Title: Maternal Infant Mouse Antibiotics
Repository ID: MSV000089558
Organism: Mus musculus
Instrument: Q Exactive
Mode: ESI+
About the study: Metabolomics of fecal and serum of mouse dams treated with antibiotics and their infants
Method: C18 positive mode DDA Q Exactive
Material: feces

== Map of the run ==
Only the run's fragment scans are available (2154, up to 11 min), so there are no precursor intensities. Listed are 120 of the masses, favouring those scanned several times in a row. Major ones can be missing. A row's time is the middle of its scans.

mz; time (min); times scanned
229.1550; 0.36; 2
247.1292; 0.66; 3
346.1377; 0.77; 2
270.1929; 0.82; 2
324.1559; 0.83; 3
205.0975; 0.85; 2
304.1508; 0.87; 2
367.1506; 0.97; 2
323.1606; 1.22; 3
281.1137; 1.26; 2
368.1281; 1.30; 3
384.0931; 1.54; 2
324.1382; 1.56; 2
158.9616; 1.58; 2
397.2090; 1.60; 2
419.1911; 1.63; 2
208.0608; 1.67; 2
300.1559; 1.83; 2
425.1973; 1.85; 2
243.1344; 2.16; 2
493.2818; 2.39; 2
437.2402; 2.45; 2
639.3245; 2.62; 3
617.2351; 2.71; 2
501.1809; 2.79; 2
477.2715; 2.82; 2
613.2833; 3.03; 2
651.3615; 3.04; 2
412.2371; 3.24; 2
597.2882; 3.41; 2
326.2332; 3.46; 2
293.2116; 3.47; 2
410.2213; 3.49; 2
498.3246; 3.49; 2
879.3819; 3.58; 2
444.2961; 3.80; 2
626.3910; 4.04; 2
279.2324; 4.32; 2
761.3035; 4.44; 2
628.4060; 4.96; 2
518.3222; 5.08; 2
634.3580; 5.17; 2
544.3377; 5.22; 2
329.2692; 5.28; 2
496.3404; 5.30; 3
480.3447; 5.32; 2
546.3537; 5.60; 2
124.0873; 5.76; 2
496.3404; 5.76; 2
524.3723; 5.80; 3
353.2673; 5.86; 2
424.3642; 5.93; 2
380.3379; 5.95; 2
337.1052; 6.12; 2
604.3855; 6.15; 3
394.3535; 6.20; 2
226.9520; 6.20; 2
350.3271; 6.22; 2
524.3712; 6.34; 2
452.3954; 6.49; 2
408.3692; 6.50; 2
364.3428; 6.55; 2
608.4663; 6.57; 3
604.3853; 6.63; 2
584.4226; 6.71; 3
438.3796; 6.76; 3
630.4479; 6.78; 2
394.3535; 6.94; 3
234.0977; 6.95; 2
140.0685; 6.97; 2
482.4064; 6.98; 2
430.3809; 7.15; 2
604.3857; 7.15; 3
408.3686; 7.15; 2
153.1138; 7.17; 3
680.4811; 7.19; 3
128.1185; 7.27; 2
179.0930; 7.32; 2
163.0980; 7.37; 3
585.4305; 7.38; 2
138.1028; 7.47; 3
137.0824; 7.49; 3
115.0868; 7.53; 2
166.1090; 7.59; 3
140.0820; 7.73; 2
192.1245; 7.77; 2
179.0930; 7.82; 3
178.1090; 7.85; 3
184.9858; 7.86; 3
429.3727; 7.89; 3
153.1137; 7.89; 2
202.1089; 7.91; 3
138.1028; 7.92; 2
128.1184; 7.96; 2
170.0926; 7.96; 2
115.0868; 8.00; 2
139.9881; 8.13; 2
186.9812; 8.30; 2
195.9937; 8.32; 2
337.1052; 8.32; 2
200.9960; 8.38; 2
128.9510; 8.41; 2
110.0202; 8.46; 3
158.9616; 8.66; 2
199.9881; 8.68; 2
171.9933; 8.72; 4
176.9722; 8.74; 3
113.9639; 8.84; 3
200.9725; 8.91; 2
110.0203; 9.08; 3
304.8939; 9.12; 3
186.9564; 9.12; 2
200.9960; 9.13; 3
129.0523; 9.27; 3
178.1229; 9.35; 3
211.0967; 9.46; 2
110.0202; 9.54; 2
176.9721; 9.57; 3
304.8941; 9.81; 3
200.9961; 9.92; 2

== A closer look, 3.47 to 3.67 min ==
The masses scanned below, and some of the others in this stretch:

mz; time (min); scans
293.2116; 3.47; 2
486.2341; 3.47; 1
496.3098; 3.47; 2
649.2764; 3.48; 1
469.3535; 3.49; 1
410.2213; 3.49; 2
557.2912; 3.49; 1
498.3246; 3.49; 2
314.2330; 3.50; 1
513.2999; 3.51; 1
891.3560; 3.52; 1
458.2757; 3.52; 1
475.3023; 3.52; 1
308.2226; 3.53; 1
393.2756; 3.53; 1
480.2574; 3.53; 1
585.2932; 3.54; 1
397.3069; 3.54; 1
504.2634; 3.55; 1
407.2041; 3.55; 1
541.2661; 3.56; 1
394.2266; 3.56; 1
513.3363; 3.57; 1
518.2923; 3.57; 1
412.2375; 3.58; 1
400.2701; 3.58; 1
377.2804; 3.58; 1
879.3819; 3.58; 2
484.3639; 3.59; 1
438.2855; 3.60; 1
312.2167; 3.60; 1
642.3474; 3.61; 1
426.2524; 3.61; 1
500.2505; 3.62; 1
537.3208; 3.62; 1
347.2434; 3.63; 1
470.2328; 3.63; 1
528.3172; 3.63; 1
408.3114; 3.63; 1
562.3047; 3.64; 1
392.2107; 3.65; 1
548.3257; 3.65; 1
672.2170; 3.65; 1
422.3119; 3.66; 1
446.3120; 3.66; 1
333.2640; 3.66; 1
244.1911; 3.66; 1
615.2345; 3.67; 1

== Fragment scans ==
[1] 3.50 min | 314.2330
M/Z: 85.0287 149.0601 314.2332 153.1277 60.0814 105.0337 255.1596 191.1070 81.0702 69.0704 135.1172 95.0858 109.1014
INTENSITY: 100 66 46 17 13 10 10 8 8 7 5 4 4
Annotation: Lipid: CAR 10:1 (C17H31NO4, [M+H]+).
Peaks:
  60.0814: C3H10N+
  69.0704: C5H9+
  81.0702: C6H9+
  85.0287: C4H5O2+
  95.0858: C7H11+
  105.0337: C7H5O+
  109.1014: C8H13+
  135.1172: C10H15+
  149.0601: C9H9O2+
  153.1277: C10H17O+
  255.1596: C14H23O4+ (loss of C3H9N)
  314.2332: C17H32NO4+ (precursor)

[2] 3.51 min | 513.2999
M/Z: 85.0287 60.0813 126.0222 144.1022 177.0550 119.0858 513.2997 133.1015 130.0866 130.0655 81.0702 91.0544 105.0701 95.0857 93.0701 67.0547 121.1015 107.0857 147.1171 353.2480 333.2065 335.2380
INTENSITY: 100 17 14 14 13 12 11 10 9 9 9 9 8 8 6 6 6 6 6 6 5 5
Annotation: Best ion formula, uncertain: C26H45N2O6S+. This ion alone may not settle the call. Estimated probability 0.71.
Peaks:
  60.0813: C3H10N+
  67.0547: C5H7+
  81.0702: C6H9+
  85.0287: C4H5O2+
  91.0544: C7H7+
  93.0701: C7H9+
  95.0857: C7H11+
  105.0701: C8H9+
  107.0857: C8H11+
  119.0858: C9H11+
  121.1015: C9H13+
  126.0222: C2H8NO3S+
  130.0655: C9H8N+
  130.0866: C6H12NO2+
  133.1015: C10H13+
  144.1022: C7H14NO2+
  147.1171: C11H15+
  177.0550: C10H9O3+
  333.2065: C20H29O4+
  335.2380: C24H31O+
  513.2997: C26H45N2O6S+ (precursor)

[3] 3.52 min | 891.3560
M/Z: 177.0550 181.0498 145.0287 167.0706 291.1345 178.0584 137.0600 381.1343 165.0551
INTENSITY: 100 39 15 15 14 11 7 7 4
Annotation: Fragments with one fitting formula: 167.0706 C9H11O3+, 137.0600 C8H9O2+.

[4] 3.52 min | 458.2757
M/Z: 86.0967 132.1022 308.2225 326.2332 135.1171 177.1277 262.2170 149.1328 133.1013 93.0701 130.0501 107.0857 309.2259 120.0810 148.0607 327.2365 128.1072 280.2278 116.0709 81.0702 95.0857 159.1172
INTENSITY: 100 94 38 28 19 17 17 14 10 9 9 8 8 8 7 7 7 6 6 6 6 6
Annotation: Ion formula C23H40NO8+; adduct and structure open. Estimated probability 0.98. Class: Carboxylic acids and derivatives.
Peaks:
  81.0702: C6H9+
  86.0967: C5H12N+
  93.0701: C7H9+
  95.0857: C7H11+
  107.0857: C8H11+
  116.0709: C5H10NO2+
  120.0810: C8H10N+
  128.1072: C7H14NO+
  130.0501: C5H8NO3+
  132.1022: C6H14NO2+
  133.1013: C10H13+
  135.1171: C10H15+
  148.0607: C5H10NO4+
  149.1328: C11H17+
  159.1172: C12H15+
  177.1277: C12H17O+
  262.2170: C17H28NO+
  280.2278: C17H30NO2+
  308.2225: C18H30NO3+
  326.2332: C18H32NO4+

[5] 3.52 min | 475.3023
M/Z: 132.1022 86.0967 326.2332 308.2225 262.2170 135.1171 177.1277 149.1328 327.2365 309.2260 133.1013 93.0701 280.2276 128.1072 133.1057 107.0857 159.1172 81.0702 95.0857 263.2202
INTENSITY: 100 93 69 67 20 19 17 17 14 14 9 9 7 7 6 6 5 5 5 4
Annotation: Ion C23H43N2O8+, likely [M+NH4]+ of C23H39NO8; structure open. Estimated probability 0.92. Class: Carboxylic acids and derivatives.
Candidates for C23H39NO8 [M+NH4]+, with the chance of each:
  0.10 CCC=CCC1C(CC(=O)NC(C(=O)O)C(C)CC)CCC1OC1OCC(O)C(O)C1O (in silico)
  0.90 not listed
Peaks:
  81.0702: C6H9+
  86.0967: C5H12N+
  93.0701: C7H9+
  95.0857: C7H11+
  107.0857: C8H11+
  128.1072: C7H14NO+
  132.1022: C6H14NO2+
  133.1013: C10H13+
  135.1171: C10H15+
  149.1328: C11H17+
  159.1172: C12H15+
  177.1277: C12H17O+
  262.2170: C17H28NO+
  280.2276: C17H30NO2+
  308.2225: C18H30NO3+
  326.2332: C18H32NO4+

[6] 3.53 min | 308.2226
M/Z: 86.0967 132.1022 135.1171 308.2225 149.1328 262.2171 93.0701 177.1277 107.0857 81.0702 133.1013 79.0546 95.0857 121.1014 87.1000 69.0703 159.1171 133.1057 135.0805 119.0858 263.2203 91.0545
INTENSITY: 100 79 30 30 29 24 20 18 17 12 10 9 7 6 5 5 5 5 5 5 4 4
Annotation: Level 3: related to FA 14:3 amide of leucine, with -C2H4 (-28.0313 Da). (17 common, 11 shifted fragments) That gives C18H29NO3 ([M+H]+). Probably C2H4 fewer (chain two carbons shorter); the site is not known. The link is tentative.
Peaks:
  69.0703: C5H9+
  79.0546: C6H7+
  81.0702: C6H9+
  86.0967: C5H12N+
  91.0545: C7H7+
  93.0701: C7H9+
  95.0857: C7H11+
  107.0857: C8H11+
  119.0858: C9H11+
  121.1014: C9H13+
  132.1022: C6H14NO2+
  133.1013: C10H13+
  135.0805: C9H11O+
  135.1171: C10H15+
  149.1328: C11H17+
  159.1171: C12H15+
  177.1277: C12H17O+
  262.2171: C17H28NO+ (loss of CH2O2)
  308.2225: C18H30NO3+ (precursor)

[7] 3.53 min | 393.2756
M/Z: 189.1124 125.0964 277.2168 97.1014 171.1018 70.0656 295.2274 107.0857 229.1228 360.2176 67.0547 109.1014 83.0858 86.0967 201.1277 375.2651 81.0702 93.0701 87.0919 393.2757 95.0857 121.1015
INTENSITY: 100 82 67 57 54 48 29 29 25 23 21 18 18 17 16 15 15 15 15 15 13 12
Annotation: Best ion formula, uncertain: C22H37N2O4+. Estimated probability 0.74.
Peaks:
  67.0547: C5H7+
  70.0656: C4H8N+
  81.0702: C6H9+
  83.0858: C6H11+
  86.0967: C5H12N+
  87.0919: C4H11N2+
  93.0701: C7H9+
  95.0857: C7H11+
  97.1014: C7H13+
  107.0857: C8H11+
  109.1014: C8H13+
  121.1015: C9H13+
  125.0964: C8H13O+
  171.1018: C9H15O3+
  189.1124: C9H17O4+
  201.1277: C14H17O+
  277.2168: C18H29O2+
  295.2274: C18H31O3+ (loss of C4H6N2O)
  375.2651: C22H35N2O3+ (loss of H2O)
  393.2757: C22H37N2O4+ (precursor)

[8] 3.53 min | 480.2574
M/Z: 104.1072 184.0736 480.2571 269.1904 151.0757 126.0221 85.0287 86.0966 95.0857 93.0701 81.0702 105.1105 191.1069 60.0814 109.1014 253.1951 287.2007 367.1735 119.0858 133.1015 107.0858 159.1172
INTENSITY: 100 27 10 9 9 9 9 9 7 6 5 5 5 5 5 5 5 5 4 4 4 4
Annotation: Comes out with scan 5, and together they fit one molecule, C23H39NO8, as [M+NH4]+ there and [M+Na]+ here. The ion is then C23H39NNaO8+.
Peaks:
  60.0814: C3H10N+
  81.0702: C6H9+
  85.0287: C4H5O2+
  86.0966: C5H12N+
  93.0701: C7H9+
  95.0857: C7H11+
  104.1072: C5H14NO+
  107.0858: C8H11+
  109.1014: C8H13+
  119.0858: C9H11+
  133.1015: C10H13+
  151.0757: C9H11O2+
  159.1172: C12H15+
  191.1069: C12H15O2+
  253.1951: C19H25+
  287.2007: C19H27O2+
  367.1735: C17H28NaO7+
  480.2571: C23H39NNaO8+ (precursor)

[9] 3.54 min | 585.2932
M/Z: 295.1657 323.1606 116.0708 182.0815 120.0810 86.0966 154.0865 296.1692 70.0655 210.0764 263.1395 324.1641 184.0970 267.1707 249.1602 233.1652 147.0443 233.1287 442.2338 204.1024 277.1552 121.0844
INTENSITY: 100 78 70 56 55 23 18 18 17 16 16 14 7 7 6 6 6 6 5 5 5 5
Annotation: Ion C30H41N4O8+, likely [M+H]+ of C30H40N4O8; structure open. Estimated probability 0.76.
Peaks:
  70.0655: C4H8N+
  86.0966: C5H12N+
  116.0708: C5H10NO2+
  120.0810: C8H10N+
  147.0443: C9H7O2+
  154.0865: C8H12NO2+
  182.0815: C9H12NO3+
  184.0970: C9H14NO3+
  204.1024: C12H14NO2+
  210.0764: C10H12NO4+
  233.1287: C13H17N2O2+
  233.1652: C14H21N2O+
  249.1602: C14H21N2O2+
  263.1395: C14H19N2O3+
  267.1707: C14H23N2O3+
  277.1552: C15H21N2O3+
  295.1657: C15H23N2O4+
  323.1606: C16H23N2O5+
  442.2338: C24H32N3O5+

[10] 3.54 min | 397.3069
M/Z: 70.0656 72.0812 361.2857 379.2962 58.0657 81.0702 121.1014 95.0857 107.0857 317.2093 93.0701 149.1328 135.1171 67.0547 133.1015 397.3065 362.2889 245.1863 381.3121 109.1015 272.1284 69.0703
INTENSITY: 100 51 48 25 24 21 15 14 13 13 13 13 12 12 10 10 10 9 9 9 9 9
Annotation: Ion formula C22H41N2O4+; adduct and structure open. Estimated probability 0.91.
Peaks:
  58.0657: C3H8N+
  67.0547: C5H7+
  69.0703: C5H9+
  70.0656: C4H8N+
  72.0812: C4H10N+
  81.0702: C6H9+
  93.0701: C7H9+
  95.0857: C7H11+
  107.0857: C8H11+
  109.1015: C8H13+
  121.1014: C9H13+
  133.1015: C10H13+
  135.1171: C10H15+
  149.1328: C11H17+
  245.1863: C12H25N2O3+
  361.2857: C22H37N2O2+ (loss of 2 H2O)
  379.2962: C22H39N2O3+ (loss of H2O)
  397.3065: C22H41N2O4+ (precursor)

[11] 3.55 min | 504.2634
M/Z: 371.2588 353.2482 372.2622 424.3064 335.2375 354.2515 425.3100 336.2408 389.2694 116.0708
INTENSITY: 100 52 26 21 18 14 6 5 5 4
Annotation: Best ion formula, uncertain: C24H42NO8S+.

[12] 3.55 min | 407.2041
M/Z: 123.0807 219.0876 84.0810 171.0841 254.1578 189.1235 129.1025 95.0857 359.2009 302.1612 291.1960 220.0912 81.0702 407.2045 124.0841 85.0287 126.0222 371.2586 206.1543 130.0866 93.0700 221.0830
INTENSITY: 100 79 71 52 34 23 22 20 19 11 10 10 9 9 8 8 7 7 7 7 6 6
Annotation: Ion C18H35N2O4S2+, likely [M+H]+ of C18H34N2O4S2; structure open. Estimated probability 0.91. Class: Carboxylic acids and derivatives.
Candidates for C18H34N2O4S2 [M+H]+, with the chance of each:
  0.12 CSCCC(CCCCC(=O)NCCCCC(NC(C)=O)C(=O)O)SC (in silico)
  0.88 not listed
Peaks:
  81.0702: C6H9+
  84.0810: C5H10N+
  85.0287: C4H5O2+
  93.0700: C7H9+
  95.0857: C7H11+
  123.0807: C8H11O+
  126.0222: C2H8NO3S+
  129.1025: C6H13N2O+
  130.0866: C6H12NO2+
  171.0841: C9H15OS+
  189.1235: C8H17N2O3+
  206.1543: C13H20NO+
  219.0876: C10H19OS2+
  254.1578: C14H24NOS+
  291.1960: C18H27O3+
  302.1612: C15H28NOS2+
  359.2009: C17H31N2O4S+ (loss of CH4S)
  407.2045: C18H35N2O4S2+ (precursor)

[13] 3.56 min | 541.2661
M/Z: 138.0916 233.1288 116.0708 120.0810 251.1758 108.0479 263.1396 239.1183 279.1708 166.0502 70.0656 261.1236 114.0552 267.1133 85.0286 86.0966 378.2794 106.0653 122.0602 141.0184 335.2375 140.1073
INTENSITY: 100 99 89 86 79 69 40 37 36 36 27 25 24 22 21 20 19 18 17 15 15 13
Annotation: Ranked ion formulas (unconfirmed): C28H37N4O7+, score 0.21. Fragments with one fitting formula: 141.0184 C6H5O4+, 140.1073 C8H14NO+, 138.0916 C8H12NO+, 122.0602 C7H8NO+, 120.0810 C8H10N+, 116.0708 C5H10NO2+, 114.0552 C5H8NO2+, 106.0653 C7H8N+, 86.0966 C5H12N+, 85.0286 C4H5O2+, 70.0656 C4H8N+. Commonly read as 120.0810 (phenylalanine immonium), 86.0966 (leucine or isoleucine immonium), 70.0656 (proline immonium), though other structures fit.

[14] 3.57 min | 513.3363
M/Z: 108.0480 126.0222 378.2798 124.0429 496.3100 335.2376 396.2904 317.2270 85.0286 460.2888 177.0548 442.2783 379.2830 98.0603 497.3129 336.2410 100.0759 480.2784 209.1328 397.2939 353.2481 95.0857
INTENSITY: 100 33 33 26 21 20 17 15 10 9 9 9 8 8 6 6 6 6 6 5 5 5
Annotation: Best ion formula, uncertain: C27H49N2O5S+. Estimated probability 0.51.
Candidates for C27H45NO5S [M+NH4]+, with the chance of each:
  0.12 CC(CCC(=O)NCCS(=O)(=O)O)C1CCC2C3CCC4CC(C=O)CCC4(C)C3CCC12C (in silico)
  0.88 not listed
Peaks:
  85.0286: C4H5O2+
  95.0857: C7H11+
  98.0603: C5H8NO+
  100.0759: C5H10NO+
  108.0480: C3H10NOS+
  124.0429: C3H10NO2S+
  126.0222: C2H8NO3S+
  177.0548: C10H9O3+
  378.2798: C26H36NO+
  396.2904: C26H38NO2+
  442.2783: C27H40NO2S+
  460.2888: C27H42NO3S+ (loss of 2 H2O + NH3)
  496.3100: C27H46NO5S+ (loss of NH3)

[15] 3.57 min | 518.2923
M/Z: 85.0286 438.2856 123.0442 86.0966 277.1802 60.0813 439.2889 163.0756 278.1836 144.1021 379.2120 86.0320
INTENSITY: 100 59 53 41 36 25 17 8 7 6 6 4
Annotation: [M+Na]+ of C27H45NO5S; best candidate, uncertain: CC(CCC(=O)NCCS(C)=O)C1CCC2C3C(=O)CC4CC(O)CCC4(C)C3CC(O)C12C. Estimated probability 0.63. Class: Steroids and steroid derivatives. This ion alone may not settle the call.
Peaks:
  60.0813: C3H10N+
  85.0286: C4H5O2+
  86.0966: C5H12N+
  123.0442: C7H7O2+
  144.1021: C7H14NO2+
  163.0756: C10H11O2+
  277.1802: C17H25O3+

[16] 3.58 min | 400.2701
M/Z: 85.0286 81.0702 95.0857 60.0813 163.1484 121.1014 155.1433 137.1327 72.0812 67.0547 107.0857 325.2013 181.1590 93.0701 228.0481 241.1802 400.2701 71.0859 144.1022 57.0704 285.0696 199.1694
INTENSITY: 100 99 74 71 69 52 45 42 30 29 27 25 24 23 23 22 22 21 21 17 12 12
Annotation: Level 3: CAR 14:2;O2 | C21H37NO6 | [M+H]+. The places of the oxygens and of any double bond are not determined.
Peaks:
  57.0704: C4H9+
  60.0813: C3H10N+
  67.0547: C5H7+
  71.0859: C5H11+
  72.0812: C4H10N+
  81.0702: C6H9+
  85.0286: C4H5O2+
  93.0701: C7H9+
  95.0857: C7H11+
  107.0857: C8H11+
  121.1014: C9H13+
  137.1327: C10H17+
  144.1022: C7H14NO2+
  155.1433: C10H19O+
  163.1484: C12H19+
  181.1590: C12H21O+
  199.1694: C12H23O2+
  241.1802: C14H25O3+
  325.2013: C18H29O5+ (loss of C3H9NO)
  400.2701: C21H38NO6+ (precursor)

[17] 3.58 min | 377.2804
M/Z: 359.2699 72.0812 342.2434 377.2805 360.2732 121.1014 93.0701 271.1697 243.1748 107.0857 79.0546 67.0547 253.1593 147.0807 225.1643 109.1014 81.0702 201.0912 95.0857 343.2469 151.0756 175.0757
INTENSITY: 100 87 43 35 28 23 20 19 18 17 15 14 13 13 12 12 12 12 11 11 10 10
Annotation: Ion C22H37N2O3+, likely [M+H]+ of C22H36N2O3; structure open. Estimated probability 0.95.
Peaks:
  67.0547: C5H7+
  72.0812: C4H10N+
  79.0546: C6H7+
  81.0702: C6H9+
  93.0701: C7H9+
  95.0857: C7H11+
  107.0857: C8H11+
  109.1014: C8H13+
  121.1014: C9H13+
  147.0807: C10H11O+
  151.0756: C9H11O2+
  175.0757: C11H11O2+
  201.0912: C13H13O2+
  243.1748: C17H23O+
  342.2434: C22H32NO2+ (loss of H2O + NH3)
  359.2699: C22H35N2O2+ (loss of H2O)
  377.2805: C22H37N2O3+ (precursor)

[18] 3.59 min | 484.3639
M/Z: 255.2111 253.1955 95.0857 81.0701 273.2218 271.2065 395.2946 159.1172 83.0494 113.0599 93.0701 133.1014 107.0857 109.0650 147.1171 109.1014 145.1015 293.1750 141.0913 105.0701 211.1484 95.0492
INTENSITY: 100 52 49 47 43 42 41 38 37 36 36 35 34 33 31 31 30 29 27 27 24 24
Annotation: Ion formula C27H50NO6+; adduct and structure open. Estimated probability 0.91. Class: Steroids and steroid derivatives.
Peaks:
  81.0701: C6H9+
  83.0494: C5H7O+
  93.0701: C7H9+
  95.0492: C6H7O+
  95.0857: C7H11+
  105.0701: C8H9+
  107.0857: C8H11+
  109.0650: C7H9O+
  109.1014: C8H13+
  113.0599: C6H9O2+
  133.1014: C10H13+
  141.0913: C8H13O2+
  145.1015: C11H13+
  147.1171: C11H15+
  159.1172: C12H15+
  211.1484: C16H19+
  253.1955: C19H25+
  255.2111: C19H27+
  395.2946: C27H39O2+

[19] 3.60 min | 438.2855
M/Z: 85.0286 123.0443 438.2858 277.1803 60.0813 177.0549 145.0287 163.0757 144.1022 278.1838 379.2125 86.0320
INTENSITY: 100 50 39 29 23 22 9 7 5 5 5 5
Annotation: Level 3: CAR 17:4;O2 | C24H39NO6 | [M+H]+.
Peaks:
  60.0813: C3H10N+
  85.0286: C4H5O2+
  123.0443: C7H7O2+
  144.1022: C7H14NO2+
  145.0287: C9H5O2+
  163.0757: C10H11O2+
  177.0549: C10H9O3+
  277.1803: C17H25O3+
  379.2125: C21H31O6+ (loss of C3H9N)
  438.2858: C24H40NO6+ (precursor)

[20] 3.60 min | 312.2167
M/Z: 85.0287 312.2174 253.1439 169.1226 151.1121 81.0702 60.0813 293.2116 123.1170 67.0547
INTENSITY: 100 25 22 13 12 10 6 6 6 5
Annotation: Level 3: CAR 10:2 | C17H29NO4 | [M+H]+. The chain is known only by its carbons and double bonds.
Peaks:
  60.0813: C3H10N+
  67.0547: C5H7+
  81.0702: C6H9+
  85.0287: C4H5O2+
  123.1170: C9H15+
  151.1121: C10H15O+
  169.1226: C10H17O2+
  253.1439: C14H21O4+ (loss of C3H9N)
  312.2174: C17H30NO4+ (precursor)

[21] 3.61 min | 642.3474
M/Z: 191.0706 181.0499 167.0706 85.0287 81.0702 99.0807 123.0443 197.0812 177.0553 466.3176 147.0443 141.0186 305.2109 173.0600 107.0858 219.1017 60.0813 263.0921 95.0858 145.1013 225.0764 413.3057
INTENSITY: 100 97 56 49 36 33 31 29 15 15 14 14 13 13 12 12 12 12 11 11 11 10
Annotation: Ranked ion formulas (unconfirmed): C36H52NO7S+, score 0.54; C30H53NNaO12+, score 0.26. If C36H52NO7S+: fragments: 466.3176 C26H44NO6+, 413.3057 C27H41O3+, 305.2109 C19H29O3+, 263.0921 C14H15O5+, 225.0764 C11H13O5+, 219.1017 C13H15O3+, 197.0812 C10H13O4+, 191.0706 C11H11O3+, 181.0499 C9H9O4+, 177.0553 C10H9O3+, 173.0600 C11H9O2+, 167.0706 C9H11O3+, 147.0443 C9H7O2+, 145.1013 C11H13+, 141.0186 C6H5O4+, 123.0443 C7H7O2+, 107.0858 C8H11+, 99.0807 C6H11O+, 95.0858 C7H11+, 85.0287 C4H5O2+, 81.0702 C6H9+, 60.0813 C3H10N+.

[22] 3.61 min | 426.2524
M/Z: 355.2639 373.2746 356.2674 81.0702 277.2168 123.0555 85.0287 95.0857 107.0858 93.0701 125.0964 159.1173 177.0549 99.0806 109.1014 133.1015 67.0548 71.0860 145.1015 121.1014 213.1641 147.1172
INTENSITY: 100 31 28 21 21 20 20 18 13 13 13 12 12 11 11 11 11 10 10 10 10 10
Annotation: Fragments with one fitting formula: 159.1173 C12H15+, 147.1172 C11H15+, 145.1015 C11H13+, 133.1015 C10H13+, 125.0964 C8H13O+, 123.0555 C6H7N2O+, 121.1014 C9H13+, 109.1014 C8H13+, 107.0858 C8H11+, 99.0806 C6H11O+, 95.0857 C7H11+, 93.0701 C7H9+, 85.0287 C4H5O2+, 81.0702 C6H9+, 71.0860 C5H11+, 67.0548 C5H7+.

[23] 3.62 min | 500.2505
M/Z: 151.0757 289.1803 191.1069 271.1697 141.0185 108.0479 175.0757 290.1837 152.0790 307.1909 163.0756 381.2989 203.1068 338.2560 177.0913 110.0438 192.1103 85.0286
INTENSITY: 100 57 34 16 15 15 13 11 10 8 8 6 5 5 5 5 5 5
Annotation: Ion C24H38NO10+, likely [M+NH4]+ of C24H34O10; structure open. Estimated probability 0.98.
Peaks:
  85.0286: C4H5O2+
  141.0185: C6H5O4+
  151.0757: C9H11O2+
  163.0756: C10H11O2+
  175.0757: C11H11O2+
  177.0913: C11H13O2+
  191.1069: C12H15O2+
  203.1068: C13H15O2+
  271.1697: C18H23O2+
  289.1803: C18H25O3+
  307.1909: C18H27O4+

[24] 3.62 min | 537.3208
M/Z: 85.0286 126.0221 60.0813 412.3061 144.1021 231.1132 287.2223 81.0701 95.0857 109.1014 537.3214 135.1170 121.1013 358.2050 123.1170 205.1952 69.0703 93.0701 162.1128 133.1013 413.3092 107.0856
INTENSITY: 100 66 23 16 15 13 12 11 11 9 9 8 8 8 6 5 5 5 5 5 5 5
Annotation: Ion C25H49N2O8S+, likely [M+H]+ of C25H48N2O8S; structure open. Estimated probability 0.97. Class: Fatty Acyls.
Candidates for C25H48N2O8S [M+H]+, with the chance of each:
  0.21 C[N+](C)(C)CC(CC(=O)[O-])OC(=O)CCCCCCCCCCCCCCC(=O)NCCS(=O)(=O)O (in silico)
  0.79 not listed
Peaks:
  60.0813: C3H10N+
  69.0703: C5H9+
  81.0701: C6H9+
  85.0286: C4H5O2+
  93.0701: C7H9+
  95.0857: C7H11+
  107.0856: C8H11+
  109.1014: C8H13+
  121.1013: C9H13+
  123.1170: C9H15+
  126.0221: C2H8NO3S+
  133.1013: C10H13+
  135.1170: C10H15+
  144.1021: C7H14NO2+
  162.1128: C7H16NO3+
  205.1952: C15H25+
  231.1132: C13H15N2O2+
  287.2223: C16H31O4+
  358.2050: C18H32NO4S+
  412.3061: C23H42NO5+
  537.3214: C25H49N2O8S+ (precursor)

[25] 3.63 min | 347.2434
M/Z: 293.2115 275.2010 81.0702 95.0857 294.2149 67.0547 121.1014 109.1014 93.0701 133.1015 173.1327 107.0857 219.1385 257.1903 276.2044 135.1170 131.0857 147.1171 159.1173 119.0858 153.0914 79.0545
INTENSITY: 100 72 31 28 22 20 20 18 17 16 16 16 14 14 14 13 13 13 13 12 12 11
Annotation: Ion C18H35O6+, likely [M+H]+ of C18H34O6; structure open. Estimated probability 0.99. Class: Fatty Acyls.
Peaks:
  67.0547: C5H7+
  79.0545: C6H7+
  81.0702: C6H9+
  93.0701: C7H9+
  95.0857: C7H11+
  107.0857: C8H11+
  109.1014: C8H13+
  119.0858: C9H11+
  121.1014: C9H13+
  131.0857: C10H11+
  133.1015: C10H13+
  135.1170: C10H15+
  147.1171: C11H15+
  153.0914: C9H13O2+
  159.1173: C12H15+
  173.1327: C13H17+
  257.1903: C18H25O+
  275.2010: C18H27O2+
  293.2115: C18H29O3+ (loss of 3 H2O)

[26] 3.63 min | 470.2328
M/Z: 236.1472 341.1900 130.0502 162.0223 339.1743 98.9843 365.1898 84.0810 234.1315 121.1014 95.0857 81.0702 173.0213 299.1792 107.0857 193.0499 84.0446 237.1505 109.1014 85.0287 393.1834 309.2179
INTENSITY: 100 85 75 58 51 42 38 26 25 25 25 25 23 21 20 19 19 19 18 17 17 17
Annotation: Best ion formula, uncertain: C22H36N3O6S+. Estimated probability 0.54.
Peaks:
  81.0702: C6H9+
  84.0446: C4H6NO+
  84.0810: C5H10N+
  85.0287: C4H5O2+
  95.0857: C7H11+
  107.0857: C8H11+
  109.1014: C8H13+
  121.1014: C9H13+
  130.0502: C5H8NO3+
  162.0223: C5H8NO3S+
  193.0499: C10H9O4+
  234.1315: C14H20NS+
  236.1472: C14H22NS+
  299.1792: C15H27N2O2S+
  309.2179: C17H29N2O3+
  339.1743: C17H27N2O3S+
  341.1900: C17H29N2O3S+
  365.1898: C19H29N2O3S+

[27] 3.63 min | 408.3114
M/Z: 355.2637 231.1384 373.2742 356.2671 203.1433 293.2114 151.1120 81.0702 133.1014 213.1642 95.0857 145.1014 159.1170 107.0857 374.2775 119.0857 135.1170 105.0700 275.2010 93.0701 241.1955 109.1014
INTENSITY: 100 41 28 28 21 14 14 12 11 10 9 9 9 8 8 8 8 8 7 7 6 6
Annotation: Tentatively 7alpha-hydroxy-3-oxo-5beta-cholan-24-oate, CC(CCC(=O)O)C1CCC2C3C(O)CC4CC(=O)CCC4(C)C3CCC12C or a related isomer (C24H38O4, [M+NH4]+). Estimated probability 0.66. Class: Steroids and steroid derivatives.
Peaks:
  81.0702: C6H9+
  93.0701: C7H9+
  95.0857: C7H11+
  105.0700: C8H9+
  107.0857: C8H11+
  109.1014: C8H13+
  119.0857: C9H11+
  133.1014: C10H13+
  135.1170: C10H15+
  145.1014: C11H13+
  151.1120: C10H15O+
  159.1170: C12H15+
  203.1433: C14H19O+
  213.1642: C16H21+
  275.2010: C18H27O2+
  293.2114: C18H29O3+
  355.2637: C24H35O2+ (loss of 2 H2O + NH3)
  373.2742: C24H37O3+ (loss of H2O + NH3)

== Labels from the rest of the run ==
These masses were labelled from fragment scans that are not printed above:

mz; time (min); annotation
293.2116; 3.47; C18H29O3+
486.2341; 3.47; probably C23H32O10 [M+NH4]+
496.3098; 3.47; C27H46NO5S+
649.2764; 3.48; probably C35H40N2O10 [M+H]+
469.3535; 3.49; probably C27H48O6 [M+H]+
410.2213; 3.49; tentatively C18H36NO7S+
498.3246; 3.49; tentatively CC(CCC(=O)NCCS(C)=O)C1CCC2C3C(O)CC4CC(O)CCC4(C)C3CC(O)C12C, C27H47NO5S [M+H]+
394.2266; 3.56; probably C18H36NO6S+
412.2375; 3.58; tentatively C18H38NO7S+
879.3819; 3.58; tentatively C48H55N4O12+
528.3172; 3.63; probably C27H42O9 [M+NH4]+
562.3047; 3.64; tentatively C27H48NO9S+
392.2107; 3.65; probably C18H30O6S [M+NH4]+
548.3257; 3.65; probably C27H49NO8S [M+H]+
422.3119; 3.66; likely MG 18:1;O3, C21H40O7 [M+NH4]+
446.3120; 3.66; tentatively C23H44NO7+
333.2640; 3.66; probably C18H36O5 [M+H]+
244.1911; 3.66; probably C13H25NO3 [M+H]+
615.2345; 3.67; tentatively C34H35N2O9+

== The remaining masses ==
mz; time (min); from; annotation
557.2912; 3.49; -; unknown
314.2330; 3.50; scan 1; CAR 10:1, C17H31NO4 [M+H]+
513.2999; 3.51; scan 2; tentatively C26H45N2O6S+
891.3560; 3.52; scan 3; unknown
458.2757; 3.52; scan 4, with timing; probably [M+H]+ of the molecule that gives 475.3023 (C23H39NO8)
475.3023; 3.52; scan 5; probably C23H39NO8 [M+NH4]+
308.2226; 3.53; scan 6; probably C18H29NO3 [M+H]+
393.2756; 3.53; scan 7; tentatively C22H37N2O4+
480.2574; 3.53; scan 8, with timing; probably [M+Na]+ of the molecule that gives 475.3023 (C23H39NO8)
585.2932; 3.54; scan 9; probably C30H40N4O8 [M+H]+
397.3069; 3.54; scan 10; C22H41N2O4+
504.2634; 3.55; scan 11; tentatively C24H42NO8S+
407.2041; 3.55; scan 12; probably C18H34N2O4S2 [M+H]+
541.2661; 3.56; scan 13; unknown
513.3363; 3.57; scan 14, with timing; probably [M+NH4]+ of the molecule that gives 518.2923 (C27H45NO5S)
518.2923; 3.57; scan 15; tentatively CC(CCC(=O)NCCS(C)=O)C1CCC2C3C(=O)CC4CC(O)CCC4(C)C3CC(O)C12C, C27H45NO5S [M+Na]+
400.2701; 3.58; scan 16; CAR 14:2;O2, C21H37NO6 [M+H]+
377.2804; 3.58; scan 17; probably C22H36N2O3 [M+H]+
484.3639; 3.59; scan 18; C27H50NO6+
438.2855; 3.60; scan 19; CAR 17:4;O2, C24H39NO6 [M+H]+
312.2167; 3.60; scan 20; CAR 10:2, C17H29NO4 [M+H]+
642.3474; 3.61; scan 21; unknown
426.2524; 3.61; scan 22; unknown
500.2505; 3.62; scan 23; probably C24H34O10 [M+NH4]+
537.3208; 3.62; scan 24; probably C25H48N2O8S [M+H]+
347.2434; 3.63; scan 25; probably C18H34O6 [M+H]+
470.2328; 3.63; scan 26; tentatively C22H36N3O6S+
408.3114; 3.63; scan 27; tentatively 7alpha-hydroxy-3-oxo-5beta-cholan-24-oate or an isomer, C24H38O4 [M+NH4]+
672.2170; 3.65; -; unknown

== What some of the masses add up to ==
- At 3.52 min, 3 masses probably come from one molecule, C23H39NO8: 475.3023 [M+NH4]+, 458.2757 [M+H]+ and 480.2574 [M+Na]+.
- At 3.57 min, 2 masses probably come from one molecule, tentatively CC(CCC(=O)NCCS(C)=O)C1CCC2C3C(=O)CC4CC(O)CCC4(C)C3CC(O)C12C (C27H45NO5S): 518.2923 [M+Na]+ and 513.3363 [M+NH4]+.